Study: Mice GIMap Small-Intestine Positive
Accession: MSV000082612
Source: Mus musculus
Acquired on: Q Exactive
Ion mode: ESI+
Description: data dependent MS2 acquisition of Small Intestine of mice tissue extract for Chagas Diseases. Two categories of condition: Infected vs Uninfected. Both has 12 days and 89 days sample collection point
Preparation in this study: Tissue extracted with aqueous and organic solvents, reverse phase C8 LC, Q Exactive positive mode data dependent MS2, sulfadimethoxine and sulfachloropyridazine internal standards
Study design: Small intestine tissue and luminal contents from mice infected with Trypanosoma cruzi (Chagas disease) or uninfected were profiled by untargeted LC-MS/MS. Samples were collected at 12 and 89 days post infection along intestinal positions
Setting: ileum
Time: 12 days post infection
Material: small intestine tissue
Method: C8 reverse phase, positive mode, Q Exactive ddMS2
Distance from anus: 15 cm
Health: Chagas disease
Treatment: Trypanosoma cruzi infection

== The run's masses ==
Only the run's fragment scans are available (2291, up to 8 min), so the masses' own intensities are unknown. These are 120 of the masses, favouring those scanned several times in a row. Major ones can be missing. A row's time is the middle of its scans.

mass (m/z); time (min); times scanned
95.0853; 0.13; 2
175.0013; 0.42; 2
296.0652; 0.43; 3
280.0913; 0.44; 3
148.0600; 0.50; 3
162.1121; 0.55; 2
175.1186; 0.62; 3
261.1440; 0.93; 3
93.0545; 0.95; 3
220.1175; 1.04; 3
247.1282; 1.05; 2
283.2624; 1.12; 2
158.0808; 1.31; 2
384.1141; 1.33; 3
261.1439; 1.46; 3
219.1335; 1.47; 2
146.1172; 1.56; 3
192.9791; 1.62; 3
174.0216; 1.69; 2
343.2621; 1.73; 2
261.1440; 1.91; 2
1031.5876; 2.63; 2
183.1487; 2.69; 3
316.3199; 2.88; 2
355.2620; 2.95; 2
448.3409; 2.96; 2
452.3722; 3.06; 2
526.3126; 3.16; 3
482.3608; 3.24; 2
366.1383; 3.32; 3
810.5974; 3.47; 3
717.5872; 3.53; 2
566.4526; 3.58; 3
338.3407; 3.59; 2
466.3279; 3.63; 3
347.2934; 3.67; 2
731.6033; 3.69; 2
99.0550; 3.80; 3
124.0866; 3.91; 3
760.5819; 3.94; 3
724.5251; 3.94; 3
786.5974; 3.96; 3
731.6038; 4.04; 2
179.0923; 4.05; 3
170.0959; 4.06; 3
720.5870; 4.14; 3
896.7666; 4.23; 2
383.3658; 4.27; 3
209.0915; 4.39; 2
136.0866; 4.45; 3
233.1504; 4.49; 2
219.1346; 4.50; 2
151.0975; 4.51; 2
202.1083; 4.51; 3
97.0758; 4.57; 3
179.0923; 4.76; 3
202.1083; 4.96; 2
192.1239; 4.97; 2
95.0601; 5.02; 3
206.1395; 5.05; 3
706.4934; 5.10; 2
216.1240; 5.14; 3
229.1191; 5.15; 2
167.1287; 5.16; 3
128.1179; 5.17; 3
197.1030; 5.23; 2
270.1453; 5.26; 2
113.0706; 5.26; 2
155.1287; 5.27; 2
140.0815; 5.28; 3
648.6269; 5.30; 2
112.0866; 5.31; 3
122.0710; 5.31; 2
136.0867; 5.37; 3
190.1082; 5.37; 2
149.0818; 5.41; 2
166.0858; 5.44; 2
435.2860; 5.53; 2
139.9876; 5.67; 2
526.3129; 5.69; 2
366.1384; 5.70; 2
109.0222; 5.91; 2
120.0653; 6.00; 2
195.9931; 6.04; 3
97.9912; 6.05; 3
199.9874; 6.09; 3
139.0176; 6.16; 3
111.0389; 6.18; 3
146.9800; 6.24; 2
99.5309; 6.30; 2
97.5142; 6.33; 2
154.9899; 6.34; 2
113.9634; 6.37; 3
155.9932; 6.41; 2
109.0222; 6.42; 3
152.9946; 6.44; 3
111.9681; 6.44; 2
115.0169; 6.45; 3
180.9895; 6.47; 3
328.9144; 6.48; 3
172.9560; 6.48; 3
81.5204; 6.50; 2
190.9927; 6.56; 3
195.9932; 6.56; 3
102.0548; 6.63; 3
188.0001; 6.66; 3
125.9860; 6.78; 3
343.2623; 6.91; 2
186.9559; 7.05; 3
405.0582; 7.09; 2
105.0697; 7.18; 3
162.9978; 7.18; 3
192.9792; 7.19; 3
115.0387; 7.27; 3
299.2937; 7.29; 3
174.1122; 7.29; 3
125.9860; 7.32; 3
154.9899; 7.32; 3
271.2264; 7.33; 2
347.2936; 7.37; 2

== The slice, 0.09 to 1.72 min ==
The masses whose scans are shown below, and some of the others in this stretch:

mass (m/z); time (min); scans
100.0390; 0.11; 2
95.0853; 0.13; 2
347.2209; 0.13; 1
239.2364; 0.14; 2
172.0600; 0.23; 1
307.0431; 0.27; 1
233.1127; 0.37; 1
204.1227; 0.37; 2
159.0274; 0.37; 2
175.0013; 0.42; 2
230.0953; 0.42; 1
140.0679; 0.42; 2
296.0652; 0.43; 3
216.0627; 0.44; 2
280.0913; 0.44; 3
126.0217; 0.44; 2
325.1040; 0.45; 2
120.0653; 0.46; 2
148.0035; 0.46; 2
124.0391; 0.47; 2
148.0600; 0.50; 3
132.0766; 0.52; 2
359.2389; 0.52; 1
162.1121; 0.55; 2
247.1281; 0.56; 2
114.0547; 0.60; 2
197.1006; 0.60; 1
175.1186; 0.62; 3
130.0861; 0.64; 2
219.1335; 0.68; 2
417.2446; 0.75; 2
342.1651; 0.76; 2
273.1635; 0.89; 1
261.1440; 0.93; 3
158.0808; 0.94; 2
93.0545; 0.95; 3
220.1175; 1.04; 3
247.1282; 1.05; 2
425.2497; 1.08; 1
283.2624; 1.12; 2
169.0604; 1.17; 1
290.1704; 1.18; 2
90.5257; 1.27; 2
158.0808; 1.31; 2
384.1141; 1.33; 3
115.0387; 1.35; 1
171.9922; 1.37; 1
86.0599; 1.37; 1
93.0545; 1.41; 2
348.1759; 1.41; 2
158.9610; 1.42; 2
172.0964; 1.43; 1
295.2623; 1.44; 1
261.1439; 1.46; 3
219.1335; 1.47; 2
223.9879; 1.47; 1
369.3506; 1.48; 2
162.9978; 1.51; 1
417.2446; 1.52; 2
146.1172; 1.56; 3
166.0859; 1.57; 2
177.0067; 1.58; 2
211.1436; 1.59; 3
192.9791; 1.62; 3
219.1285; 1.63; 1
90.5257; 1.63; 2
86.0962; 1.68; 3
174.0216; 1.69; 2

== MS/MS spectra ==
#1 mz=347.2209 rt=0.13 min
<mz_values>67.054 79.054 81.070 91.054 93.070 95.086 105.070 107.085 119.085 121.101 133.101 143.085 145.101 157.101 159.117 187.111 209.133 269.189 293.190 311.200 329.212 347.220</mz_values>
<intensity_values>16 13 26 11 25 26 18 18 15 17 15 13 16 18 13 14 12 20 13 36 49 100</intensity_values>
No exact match. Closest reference: Gitoxigenin, CC12CCC(O)CC1CCC1C2CCC2(C)C(C3=CC(=O)OC3)C(O)CC12O ([M+H-H2O]+ 373.2373), shifted by -26.0157 (-C2H2). 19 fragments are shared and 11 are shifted. That gives C21H31O4+. The formula is firmer than the structure.
Peak formulas, by exact mass: m/z 347.220 C21H31O4+ (precursor) | m/z 329.212 C21H29O3+ (H2O lost) | m/z 311.200 C21H27O2+ (2 H2O lost) | m/z 293.190 C21H25O+ (3 H2O lost) | m/z 159.117 C12H15+ (C9H16O4 lost) | m/z 157.101 C12H13+ (C9H18O4 lost) | m/z 145.101 C11H13+ | m/z 143.085 C11H11+ | m/z 133.101 C10H13+ | m/z 121.101 C9H13+ | m/z 119.085 C9H11+ | m/z 107.085 C8H11+ | m/z 105.070 C8H9+ | m/z 95.086 C7H11+ | m/z 93.070 C7H9+ | m/z 91.054 C7H7+ | m/z 81.070 C6H9+ | m/z 79.054 C6H7+ | m/z 67.054 C5H7+

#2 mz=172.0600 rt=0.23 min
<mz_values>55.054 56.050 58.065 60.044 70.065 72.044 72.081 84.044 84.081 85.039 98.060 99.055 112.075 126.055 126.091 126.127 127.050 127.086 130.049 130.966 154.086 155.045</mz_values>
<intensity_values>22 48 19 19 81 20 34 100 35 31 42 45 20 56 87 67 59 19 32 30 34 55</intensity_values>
Ion formula C7H10NO4+; adduct and structure open. (p = 1.00). Class: Carboxylic acids and derivatives.
Structure candidates, most likely first: N-acetyl-dl-glutamic acid, CC(=O)NC(CCC(=O)O)C(=O)O as [M+H-H2O]+, p=0.24 | 2-(ethynylamino)pentanedioic acid, C#CNC(CCC(=O)O)C(=O)O as [M+H]+, p=0.06 | CC(=O)C(=O)NC(C(=O)O)C(C)O as [M+H-H2O]+ (in silico), p=0.04 | not listed, p=0.66
Peak formulas, by exact mass: m/z 130.049 C5H8NO3+ (C2H2O lost) | m/z 126.055 C6H8NO2+ (CH2O2 lost) | m/z 98.060 C5H8NO+ (C2H2O3 lost) | m/z 84.081 C5H10N+ (C2O4 lost) | m/z 84.044 C4H6NO+ (C3H4O3 lost) | m/z 72.081 C4H10N+ (C3O4 lost) | m/z 72.044 C3H6NO+ (C4H4O3 lost) | m/z 70.065 C4H8N+ (C3H2O4 lost) | m/z 60.044 C2H6NO+ (C5H4O3 lost) | m/z 58.065 C3H8N+ (C4H2O4 lost) | m/z 56.050 C3H6N+ (C4H4O4 lost) | m/z 55.054 C4H7+ (C3H3NO4 lost)

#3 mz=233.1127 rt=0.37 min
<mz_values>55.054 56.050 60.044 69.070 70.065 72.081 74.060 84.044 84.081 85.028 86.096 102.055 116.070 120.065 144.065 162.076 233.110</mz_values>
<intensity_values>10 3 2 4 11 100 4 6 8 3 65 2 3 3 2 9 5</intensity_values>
Likely formula C9H16N2O5 ([M+H]+, ion C9H17N2O5+). (p = 0.98).
Peak formulas, by exact mass: m/z 233.110 C9H17N2O5+ (precursor) | m/z 162.076 C6H12NO4+ (C3H5NO lost) | m/z 86.096 C5H12N+ (C4H5NO5 lost) | m/z 84.081 C5H10N+ (C4H7NO5 lost) | m/z 84.044 C4H6NO+ (C5H11NO4 lost) | m/z 72.081 C4H10N+ (C5H7NO5 lost) | m/z 70.065 C4H8N+ (C5H9NO5 lost) | m/z 69.070 C5H9+ (C4H8N2O5 lost) | m/z 55.054 C4H7+ (C5H10N2O5 lost)

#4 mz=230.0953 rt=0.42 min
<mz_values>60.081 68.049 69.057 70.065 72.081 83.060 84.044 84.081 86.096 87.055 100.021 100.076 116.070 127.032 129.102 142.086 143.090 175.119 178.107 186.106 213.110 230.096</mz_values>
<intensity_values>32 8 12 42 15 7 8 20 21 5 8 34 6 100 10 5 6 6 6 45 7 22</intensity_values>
Ion formula C9H16N3O2S+; adduct and structure open. (p = 1.00). Class: Carboxylic acids and derivatives.
Peak formulas, by exact mass: m/z 230.096 C9H16N3O2S+ (precursor) | m/z 186.106 C8H16N3S+ (CO2 lost) | m/z 142.086 C7H12NO2+ (C2H4N2S lost) | m/z 129.102 C6H13N2O+ (C3H3NOS lost) | m/z 127.032 C5H7N2S+ (C4H9NO2 lost) | m/z 116.070 C5H10NO2+ (C4H6N2S lost) | m/z 100.076 C5H10NO+ (C4H6N2OS lost) | m/z 100.021 C4H6NS+ (C5H10N2O2 lost) | m/z 87.055 C3H7N2O+ (C6H9NOS lost) | m/z 86.096 C5H12N+ (C4H4N2O2S lost) | m/z 84.081 C5H10N+ (C4H6N2O2S lost) | m/z 84.044 C4H6NO+ (C5H10N2OS lost) | m/z 83.060 C4H7N2+ (C5H9NO2S lost) | m/z 72.081 C4H10N+ (C5H6N2O2S lost) | m/z 70.065 C4H8N+ (C5H8N2O2S lost) | m/z 68.049 C4H6N+ (C5H10N2O2S lost) | m/z 60.081 C3H10N+ (C6H6N2O2S lost)

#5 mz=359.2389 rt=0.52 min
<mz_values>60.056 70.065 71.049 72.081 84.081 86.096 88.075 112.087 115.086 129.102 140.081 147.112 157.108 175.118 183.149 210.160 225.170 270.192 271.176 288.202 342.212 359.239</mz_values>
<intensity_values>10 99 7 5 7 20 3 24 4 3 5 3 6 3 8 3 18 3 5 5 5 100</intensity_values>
Likely formula C15H30N6O4 ([M+H]+, ion C15H31N6O4+). (p = 0.99).
Structure candidates for C15H30N6O4 [M+H]+, most likely first: Arg-Leu-Ala, CC(C)CC(NC(=O)C(N)CCCN=C(N)N)C(=O)NC(C)C(=O)O, p=0.16 | Arg-Ile-Ala, CCC(C)C(NC(=O)C(N)CCCN=C(N)N)C(=O)NC(C)C(=O)O, p=0.09 | not listed, p=0.75
Peak formulas, by exact mass: m/z 359.239 C15H31N6O4+ (precursor) | m/z 342.212 C15H28N5O4+ (NH3 lost) | m/z 288.202 C12H26N5O3+ (C3H5NO lost) | m/z 271.176 C12H23N4O3+ (C3H8N2O lost) | m/z 225.170 C11H21N4O+ (C4H10N2O3 lost) | m/z 183.149 C10H19N2O+ (C5H12N4O3 lost) | m/z 157.108 C6H13N4O+ | m/z 140.081 C6H10N3O+ | m/z 115.086 C5H11N2O+ | m/z 112.087 C5H10N3+ | m/z 86.096 C5H12N+ | m/z 84.081 C5H10N+ | m/z 72.081 C4H10N+ | m/z 71.049 C4H7O+ | m/z 70.065 C4H8N+

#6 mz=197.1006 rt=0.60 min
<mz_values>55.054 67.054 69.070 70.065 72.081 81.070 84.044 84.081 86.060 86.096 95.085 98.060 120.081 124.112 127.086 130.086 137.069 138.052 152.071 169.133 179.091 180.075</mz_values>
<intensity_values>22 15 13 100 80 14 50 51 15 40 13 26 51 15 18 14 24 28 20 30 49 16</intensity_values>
Likely formula C6H14N4O2 ([M+Na]+, ion C6H14N4NaO2+). (p = 0.92). Class: Carboxylic acids and derivatives.
Structure candidates for C6H14N4O2 [M+Na]+, most likely first: Arginine, NC(N)=NCCCC(N)C(=O)O, p=0.43 | not listed, p=0.57
Peak formulas, by exact mass: m/z 180.075 C6H11N3NaO2+ (NH3 lost) | m/z 138.052 C5H9NNaO2+ (CH5N3 lost) | m/z 137.069 C5H10N2NaO+ (CH4N2O lost) | m/z 127.086 C6H11N2O+ (H3N2NaO lost) | m/z 98.060 C5H8NO+ (CH6N3NaO lost) | m/z 86.096 C5H12N+ (CH2N3NaO2 lost) | m/z 86.060 C4H8NO+ (C2H6N3NaO lost) | m/z 84.081 C5H10N+ (CH4N3NaO2 lost) | m/z 84.044 C4H6NO+ (C2H8N3NaO lost) | m/z 72.081 C4H10N+ (C2H4N3NaO2 lost) | m/z 70.065 C4H8N+ (C2H6N3NaO2 lost) | m/z 55.054 C4H7+ (C2H7N4NaO2 lost)

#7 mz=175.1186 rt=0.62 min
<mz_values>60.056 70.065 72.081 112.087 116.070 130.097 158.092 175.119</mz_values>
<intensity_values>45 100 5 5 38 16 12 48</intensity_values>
Elutes with scan 6, and together they fit one molecule, C6H14N4O2, as [M+Na]+ there and [M+H]+ here. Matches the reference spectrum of Arginine. Formula C6H14N4O2, ion [M+H]+, structure N=C(N)NCCCC(N)C(=O)O.
Peak formulas, by exact mass: m/z 175.119 C6H15N4O2+ (precursor) | m/z 158.092 C6H12N3O2+ (NH3 lost) | m/z 130.097 C5H12N3O+ (CH3NO lost) | m/z 116.070 C5H10NO2+ (*CCCC(N)C(=O)O) | m/z 112.087 C5H10N3+ (CH5NO2 lost) | m/z 72.081 C4H10N+ (C2H5N3O2 lost) | m/z 70.065 C4H8N+ (C2H7N3O2 lost)

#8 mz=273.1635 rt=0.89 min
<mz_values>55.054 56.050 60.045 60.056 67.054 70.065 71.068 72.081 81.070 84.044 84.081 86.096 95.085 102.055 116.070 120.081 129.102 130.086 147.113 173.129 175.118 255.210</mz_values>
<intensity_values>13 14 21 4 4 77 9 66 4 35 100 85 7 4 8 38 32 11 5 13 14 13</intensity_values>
Fragments with one fitting formula: 130.086 C6H12NO2+, 129.102 C6H13N2O+, 116.070 C5H10NO2+, 95.085 C7H11+, 86.096 C5H12N+, 84.081 C5H10N+, 84.044 C4H6NO+, 72.081 C4H10N+, 70.065 C4H8N+, 60.045 C2H6NO+, 56.050 C3H6N+, 55.054 C4H7+. Often a marker: 86.096 (leucine or isoleucine immonium), 84.081 (lysine or pipecolate immonium), 84.044 (glutamate or glutamine fragment); isomers are possible. Formula: undetermined. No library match.

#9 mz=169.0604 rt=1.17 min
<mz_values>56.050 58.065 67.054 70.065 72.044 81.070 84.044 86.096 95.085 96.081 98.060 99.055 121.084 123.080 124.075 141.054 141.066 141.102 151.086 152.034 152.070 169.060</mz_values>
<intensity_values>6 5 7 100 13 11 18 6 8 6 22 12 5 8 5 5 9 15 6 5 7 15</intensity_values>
Best ion formula, uncertain: C7H9N2O3+. (p = 0.66).
Peak formulas, by exact mass: m/z 169.060 C7H9N2O3+ (precursor) | m/z 152.034 C7H6NO3+ (NH3 lost) | m/z 141.066 C6H9N2O2+ (CO lost) | m/z 99.055 C4H7N2O+ (C3H2O2 lost) | m/z 98.060 C5H8NO+ (C2HNO2 lost) | m/z 84.044 C4H6NO+ (C3H3NO2 lost) | m/z 81.070 C6H9+ (CN2O3 lost) | m/z 72.044 C3H6NO+ (C4H3NO2 lost) | m/z 70.065 C4H8N+ (C3HNO3 lost) | m/z 67.054 C5H7+ (C2H2N2O3 lost) | m/z 56.050 C3H6N+ (C4H3NO3 lost)

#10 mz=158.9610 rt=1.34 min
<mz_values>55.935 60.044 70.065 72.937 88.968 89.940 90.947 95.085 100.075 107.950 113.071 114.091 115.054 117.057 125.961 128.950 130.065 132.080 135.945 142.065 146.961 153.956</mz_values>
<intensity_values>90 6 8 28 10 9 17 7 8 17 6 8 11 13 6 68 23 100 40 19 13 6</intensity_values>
Likely iron adduct ion: FeC3H5NO3+. (p = 0.97)

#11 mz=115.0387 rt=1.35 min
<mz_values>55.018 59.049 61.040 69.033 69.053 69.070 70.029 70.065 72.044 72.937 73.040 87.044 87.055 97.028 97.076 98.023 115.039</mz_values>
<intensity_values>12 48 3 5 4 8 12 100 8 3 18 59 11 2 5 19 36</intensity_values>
Losses from the precursor: CO to 87.044, C2H4O2 to 55.018. Fragments with one fitting formula: 87.044 C4H7O2+, 73.040 C2H5N2O+, 70.029 C3H4NO+, 59.049 C3H7O+, 55.018 C3H3O+. Formula: undetermined. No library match.

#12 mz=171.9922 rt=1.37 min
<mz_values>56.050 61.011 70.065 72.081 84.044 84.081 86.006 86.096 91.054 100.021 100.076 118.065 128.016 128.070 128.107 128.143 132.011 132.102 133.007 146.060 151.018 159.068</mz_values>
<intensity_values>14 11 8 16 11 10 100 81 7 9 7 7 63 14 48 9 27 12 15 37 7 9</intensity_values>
Likely iron adduct ion: FeC4H8N2O2+. This scan alone may not settle the call. (p = 0.77)

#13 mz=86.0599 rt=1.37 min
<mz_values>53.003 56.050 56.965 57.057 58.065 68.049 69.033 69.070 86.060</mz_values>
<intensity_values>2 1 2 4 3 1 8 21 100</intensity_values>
Likely formula C4H7NO ([M+H]+, ion C4H8NO+).

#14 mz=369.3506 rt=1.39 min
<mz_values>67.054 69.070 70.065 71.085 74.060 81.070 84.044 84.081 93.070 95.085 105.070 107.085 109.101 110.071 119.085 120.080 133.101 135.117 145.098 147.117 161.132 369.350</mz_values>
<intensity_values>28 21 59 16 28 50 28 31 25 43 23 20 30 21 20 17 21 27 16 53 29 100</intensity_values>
Fragments with one fitting formula: 161.132 C12H17+, 147.117 C11H15+, 135.117 C10H15+, 133.101 C10H13+, 120.080 C8H10N+, 119.085 C9H11+, 110.071 C5H8N3+, 109.101 C8H13+, 107.085 C8H11+, 105.070 C8H9+, 95.085 C7H11+, 93.070 C7H9+, 84.081 C5H10N+, 84.044 C4H6NO+, 81.070 C6H9+, 74.060 C3H8NO+, 71.085 C5H11+, 70.065 C4H8N+, 69.070 C5H9+, 67.054 C5H7+. Often a marker: 120.080 (phenylalanine immonium), 110.071 (histidine immonium), 84.081 (lysine or pipecolate immonium); isomers are possible. Formula: undetermined. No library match.

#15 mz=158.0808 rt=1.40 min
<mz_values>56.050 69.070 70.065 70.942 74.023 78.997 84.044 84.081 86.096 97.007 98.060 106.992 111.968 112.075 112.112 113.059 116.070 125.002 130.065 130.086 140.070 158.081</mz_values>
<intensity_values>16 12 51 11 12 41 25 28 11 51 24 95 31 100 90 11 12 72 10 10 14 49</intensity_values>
Ion formula C7H12NO3+; adduct and structure open.

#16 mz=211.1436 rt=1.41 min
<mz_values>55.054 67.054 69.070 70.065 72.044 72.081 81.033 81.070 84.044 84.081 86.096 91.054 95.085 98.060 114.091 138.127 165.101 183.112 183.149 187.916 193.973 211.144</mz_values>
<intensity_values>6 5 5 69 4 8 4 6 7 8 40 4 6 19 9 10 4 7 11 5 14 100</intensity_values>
[M+H]+ of C11H18N2O2; probably Cyclo(proline-leucine), CC(C)CC1NC(=O)C2CCCN2C1=O or a near isomer. (p = 0.87). Class: Carboxylic acids and derivatives.
Structure candidates for C11H18N2O2 [M+H]+, most likely first: Cyclo(proline-leucine), CC(C)CC1NC(=O)C2CCCN2C1=O, p=0.36 | not listed, p=0.64
Peak formulas, by exact mass: m/z 211.144 C11H19N2O2+ (precursor) | m/z 183.149 C10H19N2O+ (CO lost) | m/z 183.112 C9H15N2O2+ (C2H4 lost) | m/z 138.127 C9H16N+ (C2H3NO2 lost) | m/z 114.091 C6H12NO+ (C5H7NO lost) | m/z 98.060 C5H8NO+ (C6H11NO lost) | m/z 95.085 C7H11+ (C4H8N2O2 lost) | m/z 91.054 C7H7+ (C4H12N2O2 lost) | m/z 86.096 C5H12N+ (C6H7NO2 lost) | m/z 84.081 C5H10N+ (C6H9NO2 lost) | m/z 84.044 C4H6NO+ (C7H13NO lost) | m/z 81.070 C6H9+ (C5H10N2O2 lost) | m/z 81.033 C5H5O+ (C6H14N2O lost) | m/z 72.081 C4H10N+ (C7H9NO2 lost) | m/z 72.044 C3H6NO+ (C8H13NO lost) | m/z 70.065 C4H8N+ (C7H11NO2 lost) | m/z 69.070 C5H9+ (C6H10N2O2 lost) | m/z 67.054 C5H7+ (C6H12N2O2 lost) | m/z 55.054 C4H7+ (C7H12N2O2 lost)

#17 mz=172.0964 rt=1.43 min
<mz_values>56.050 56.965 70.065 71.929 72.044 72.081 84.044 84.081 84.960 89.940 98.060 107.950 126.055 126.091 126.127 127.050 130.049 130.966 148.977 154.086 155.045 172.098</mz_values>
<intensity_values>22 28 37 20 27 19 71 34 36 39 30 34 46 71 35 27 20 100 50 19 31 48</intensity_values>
Likely formula C8H13NO3 ([M+H]+, ion C8H14NO3+).

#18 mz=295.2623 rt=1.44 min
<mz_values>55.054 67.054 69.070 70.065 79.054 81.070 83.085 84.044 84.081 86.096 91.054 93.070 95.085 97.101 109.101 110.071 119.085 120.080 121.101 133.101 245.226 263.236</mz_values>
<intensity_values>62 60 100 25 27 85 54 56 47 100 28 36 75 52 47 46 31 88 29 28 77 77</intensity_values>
Losses from the precursor: CH4O to 263.236. Fragments with one fitting formula: 121.101 C9H13+, 109.101 C8H13+, 97.101 C7H13+, 95.085 C7H11+, 93.070 C7H9+, 91.054 C7H7+, 86.096 C5H12N+, 84.081 C5H10N+, 84.044 C4H6NO+, 83.085 C6H11+, 81.070 C6H9+, 79.054 C6H7+, 70.065 C4H8N+, 69.070 C5H9+, 67.054 C5H7+, 55.054 C4H7+. Often a marker: 91.054 (benzyl or tropylium), 86.096 (leucine or isoleucine immonium), 84.081 (lysine or pipecolate immonium); isomers are possible. Formula: undetermined. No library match.

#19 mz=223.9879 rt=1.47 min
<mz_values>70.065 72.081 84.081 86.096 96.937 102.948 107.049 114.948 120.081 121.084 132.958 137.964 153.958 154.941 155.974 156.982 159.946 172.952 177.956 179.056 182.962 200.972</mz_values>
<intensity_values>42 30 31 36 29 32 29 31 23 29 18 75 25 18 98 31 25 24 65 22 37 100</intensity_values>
Reads as inorganic or metal-containing ion. (p = 0.80)

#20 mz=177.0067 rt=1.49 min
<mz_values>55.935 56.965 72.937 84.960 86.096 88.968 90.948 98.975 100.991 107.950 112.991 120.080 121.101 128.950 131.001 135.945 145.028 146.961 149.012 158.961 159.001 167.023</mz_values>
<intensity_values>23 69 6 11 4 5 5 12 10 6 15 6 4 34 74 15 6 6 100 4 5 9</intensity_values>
Reads as inorganic or metal-containing ion. (p = 0.80)

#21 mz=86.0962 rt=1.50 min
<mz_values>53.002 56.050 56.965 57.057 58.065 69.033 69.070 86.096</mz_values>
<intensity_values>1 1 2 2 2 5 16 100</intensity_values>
Likely formula C5H11N ([M+H]+, ion C5H12N+). (p = 0.80).
Structure candidates for C5H11N [M+H]+, most likely first: pentan-2-imine, CCCC(C)=N, p=0.05 | Piperidine, C1CCNCC1, p=0.05 | not listed, p=0.90
Peak formulas, by exact mass: m/z 86.096 C5H12N+ (precursor) | m/z 69.070 C5H9+ (NH3 lost) | m/z 58.065 C3H8N+ (C2H4 lost) | m/z 56.050 C3H6N+ (C2H6 lost)

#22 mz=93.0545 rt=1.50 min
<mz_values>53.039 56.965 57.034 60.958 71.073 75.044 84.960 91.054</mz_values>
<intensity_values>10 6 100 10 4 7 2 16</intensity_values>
Likely Glycerol, OCC(O)CO (C3H8O3, [M+H]+). (p = 0.76).
Structure candidates for C3H8O3 [M+H]+, most likely first: Glycerol, OCC(O)CO, p=0.76 | not listed, p=0.24
Peak formulas, by exact mass: m/z 75.044 C3H7O2+ (H2O lost) | m/z 57.034 C3H5O+ (2 H2O lost)

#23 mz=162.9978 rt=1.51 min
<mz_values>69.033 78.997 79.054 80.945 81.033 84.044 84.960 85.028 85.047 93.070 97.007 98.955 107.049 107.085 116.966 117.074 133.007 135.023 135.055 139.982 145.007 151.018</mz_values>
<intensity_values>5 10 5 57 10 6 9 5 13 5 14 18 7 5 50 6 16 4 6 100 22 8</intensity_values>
Reads as inorganic or metal-containing ion. This scan alone may not settle the call. (p = 0.78)

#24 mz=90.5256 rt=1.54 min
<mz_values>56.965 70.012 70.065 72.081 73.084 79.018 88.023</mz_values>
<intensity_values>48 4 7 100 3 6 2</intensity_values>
Formula: undetermined. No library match.

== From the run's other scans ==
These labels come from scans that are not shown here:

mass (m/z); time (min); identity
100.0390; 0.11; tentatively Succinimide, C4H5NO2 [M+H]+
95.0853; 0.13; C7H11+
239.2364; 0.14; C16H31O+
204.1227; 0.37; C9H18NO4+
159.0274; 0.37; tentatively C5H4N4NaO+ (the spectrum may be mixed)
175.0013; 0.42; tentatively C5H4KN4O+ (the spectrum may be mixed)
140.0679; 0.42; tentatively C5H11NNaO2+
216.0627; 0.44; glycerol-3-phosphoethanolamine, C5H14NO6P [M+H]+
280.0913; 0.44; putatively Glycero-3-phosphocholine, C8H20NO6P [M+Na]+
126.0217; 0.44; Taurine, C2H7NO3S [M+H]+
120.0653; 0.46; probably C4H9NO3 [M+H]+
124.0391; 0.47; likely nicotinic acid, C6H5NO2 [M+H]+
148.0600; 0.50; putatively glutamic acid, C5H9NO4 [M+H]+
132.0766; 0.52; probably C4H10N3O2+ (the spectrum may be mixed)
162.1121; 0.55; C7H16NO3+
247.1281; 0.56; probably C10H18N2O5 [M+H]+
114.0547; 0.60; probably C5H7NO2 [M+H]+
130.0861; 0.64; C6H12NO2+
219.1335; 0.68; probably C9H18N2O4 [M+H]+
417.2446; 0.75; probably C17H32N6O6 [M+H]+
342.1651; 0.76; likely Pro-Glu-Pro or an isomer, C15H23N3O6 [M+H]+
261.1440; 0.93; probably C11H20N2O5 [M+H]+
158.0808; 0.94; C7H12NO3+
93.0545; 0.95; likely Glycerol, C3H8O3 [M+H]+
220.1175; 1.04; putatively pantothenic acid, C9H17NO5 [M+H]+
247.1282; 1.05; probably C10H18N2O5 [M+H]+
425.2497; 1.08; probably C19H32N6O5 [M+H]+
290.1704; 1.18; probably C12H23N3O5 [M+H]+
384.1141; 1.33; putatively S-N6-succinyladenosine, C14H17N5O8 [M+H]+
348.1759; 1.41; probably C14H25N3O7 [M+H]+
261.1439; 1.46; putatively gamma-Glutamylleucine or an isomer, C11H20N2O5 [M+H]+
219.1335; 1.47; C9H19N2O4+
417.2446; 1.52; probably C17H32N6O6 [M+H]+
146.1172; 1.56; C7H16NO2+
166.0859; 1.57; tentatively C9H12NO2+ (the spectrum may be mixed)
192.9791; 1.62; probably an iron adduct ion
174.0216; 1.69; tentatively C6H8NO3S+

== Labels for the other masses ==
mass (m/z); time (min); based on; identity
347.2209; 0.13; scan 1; C21H31O4+
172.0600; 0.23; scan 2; C7H10NO4+
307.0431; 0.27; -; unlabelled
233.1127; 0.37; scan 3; probably C9H16N2O5 [M+H]+
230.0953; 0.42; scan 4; C9H16N3O2S+
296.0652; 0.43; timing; probably [M+K]+ of the molecule that gives 280.0913 (putatively Glycero-3-phosphocholine)
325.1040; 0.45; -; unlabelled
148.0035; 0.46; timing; probably [M+Na]+ of the molecule that gives 126.0217 (Taurine)
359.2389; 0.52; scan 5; probably C15H30N6O4 [M+H]+
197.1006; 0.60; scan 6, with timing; probably [M+Na]+ of the molecule that gives 175.1186 (putatively Arginine)
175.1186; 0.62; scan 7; putatively Arginine, C6H14N4O2 [M+H]+
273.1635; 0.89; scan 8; unlabelled
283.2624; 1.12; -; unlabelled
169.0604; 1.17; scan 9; tentatively C7H9N2O3+
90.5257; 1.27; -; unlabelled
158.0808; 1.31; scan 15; probably C7H12NO3+
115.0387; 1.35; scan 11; unlabelled
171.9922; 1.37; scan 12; probably an iron adduct ion
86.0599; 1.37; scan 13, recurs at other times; probably C4H7NO [M+H]+ (perhaps background, or a peak's tail)
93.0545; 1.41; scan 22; likely Glycerol, C3H8O3 [M+H]+
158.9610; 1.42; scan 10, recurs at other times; probably an iron adduct ion (perhaps background, or a peak's tail)
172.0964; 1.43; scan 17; probably C8H13NO3 [M+H]+
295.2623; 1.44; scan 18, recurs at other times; unlabelled (perhaps background, or a peak's tail)
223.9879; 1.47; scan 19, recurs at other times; probably an inorganic or metal-containing ion (perhaps background, or a peak's tail)
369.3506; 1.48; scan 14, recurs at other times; unlabelled (perhaps background, or a peak's tail)
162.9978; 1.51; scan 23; probably an inorganic or metal-containing ion
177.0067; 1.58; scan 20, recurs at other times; probably an inorganic or metal-containing ion (perhaps background, or a peak's tail)
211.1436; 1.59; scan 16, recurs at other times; likely Cyclo(proline-leucine) or an isomer, C11H18N2O2 [M+H]+ (perhaps background, or a peak's tail)
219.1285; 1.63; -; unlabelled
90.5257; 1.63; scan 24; unlabelled
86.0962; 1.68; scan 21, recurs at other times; probably C5H11N [M+H]+ (perhaps background, or a peak's tail)

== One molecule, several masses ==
- At 0.44 min, 2 masses probably come from one molecule, putatively Glycero-3-phosphocholine (C8H20NO6P): 280.0913 [M+Na]+ and 296.0652 [M+K]+.
- At 0.44 min, 2 masses probably come from one molecule, Taurine (C2H7NO3S): 126.0217 [M+H]+ and 148.0035 [M+Na]+.
- At 0.62 min, 2 masses probably come from one molecule, putatively Arginine (C6H14N4O2): 175.1186 [M+H]+ and 197.1006 [M+Na]+.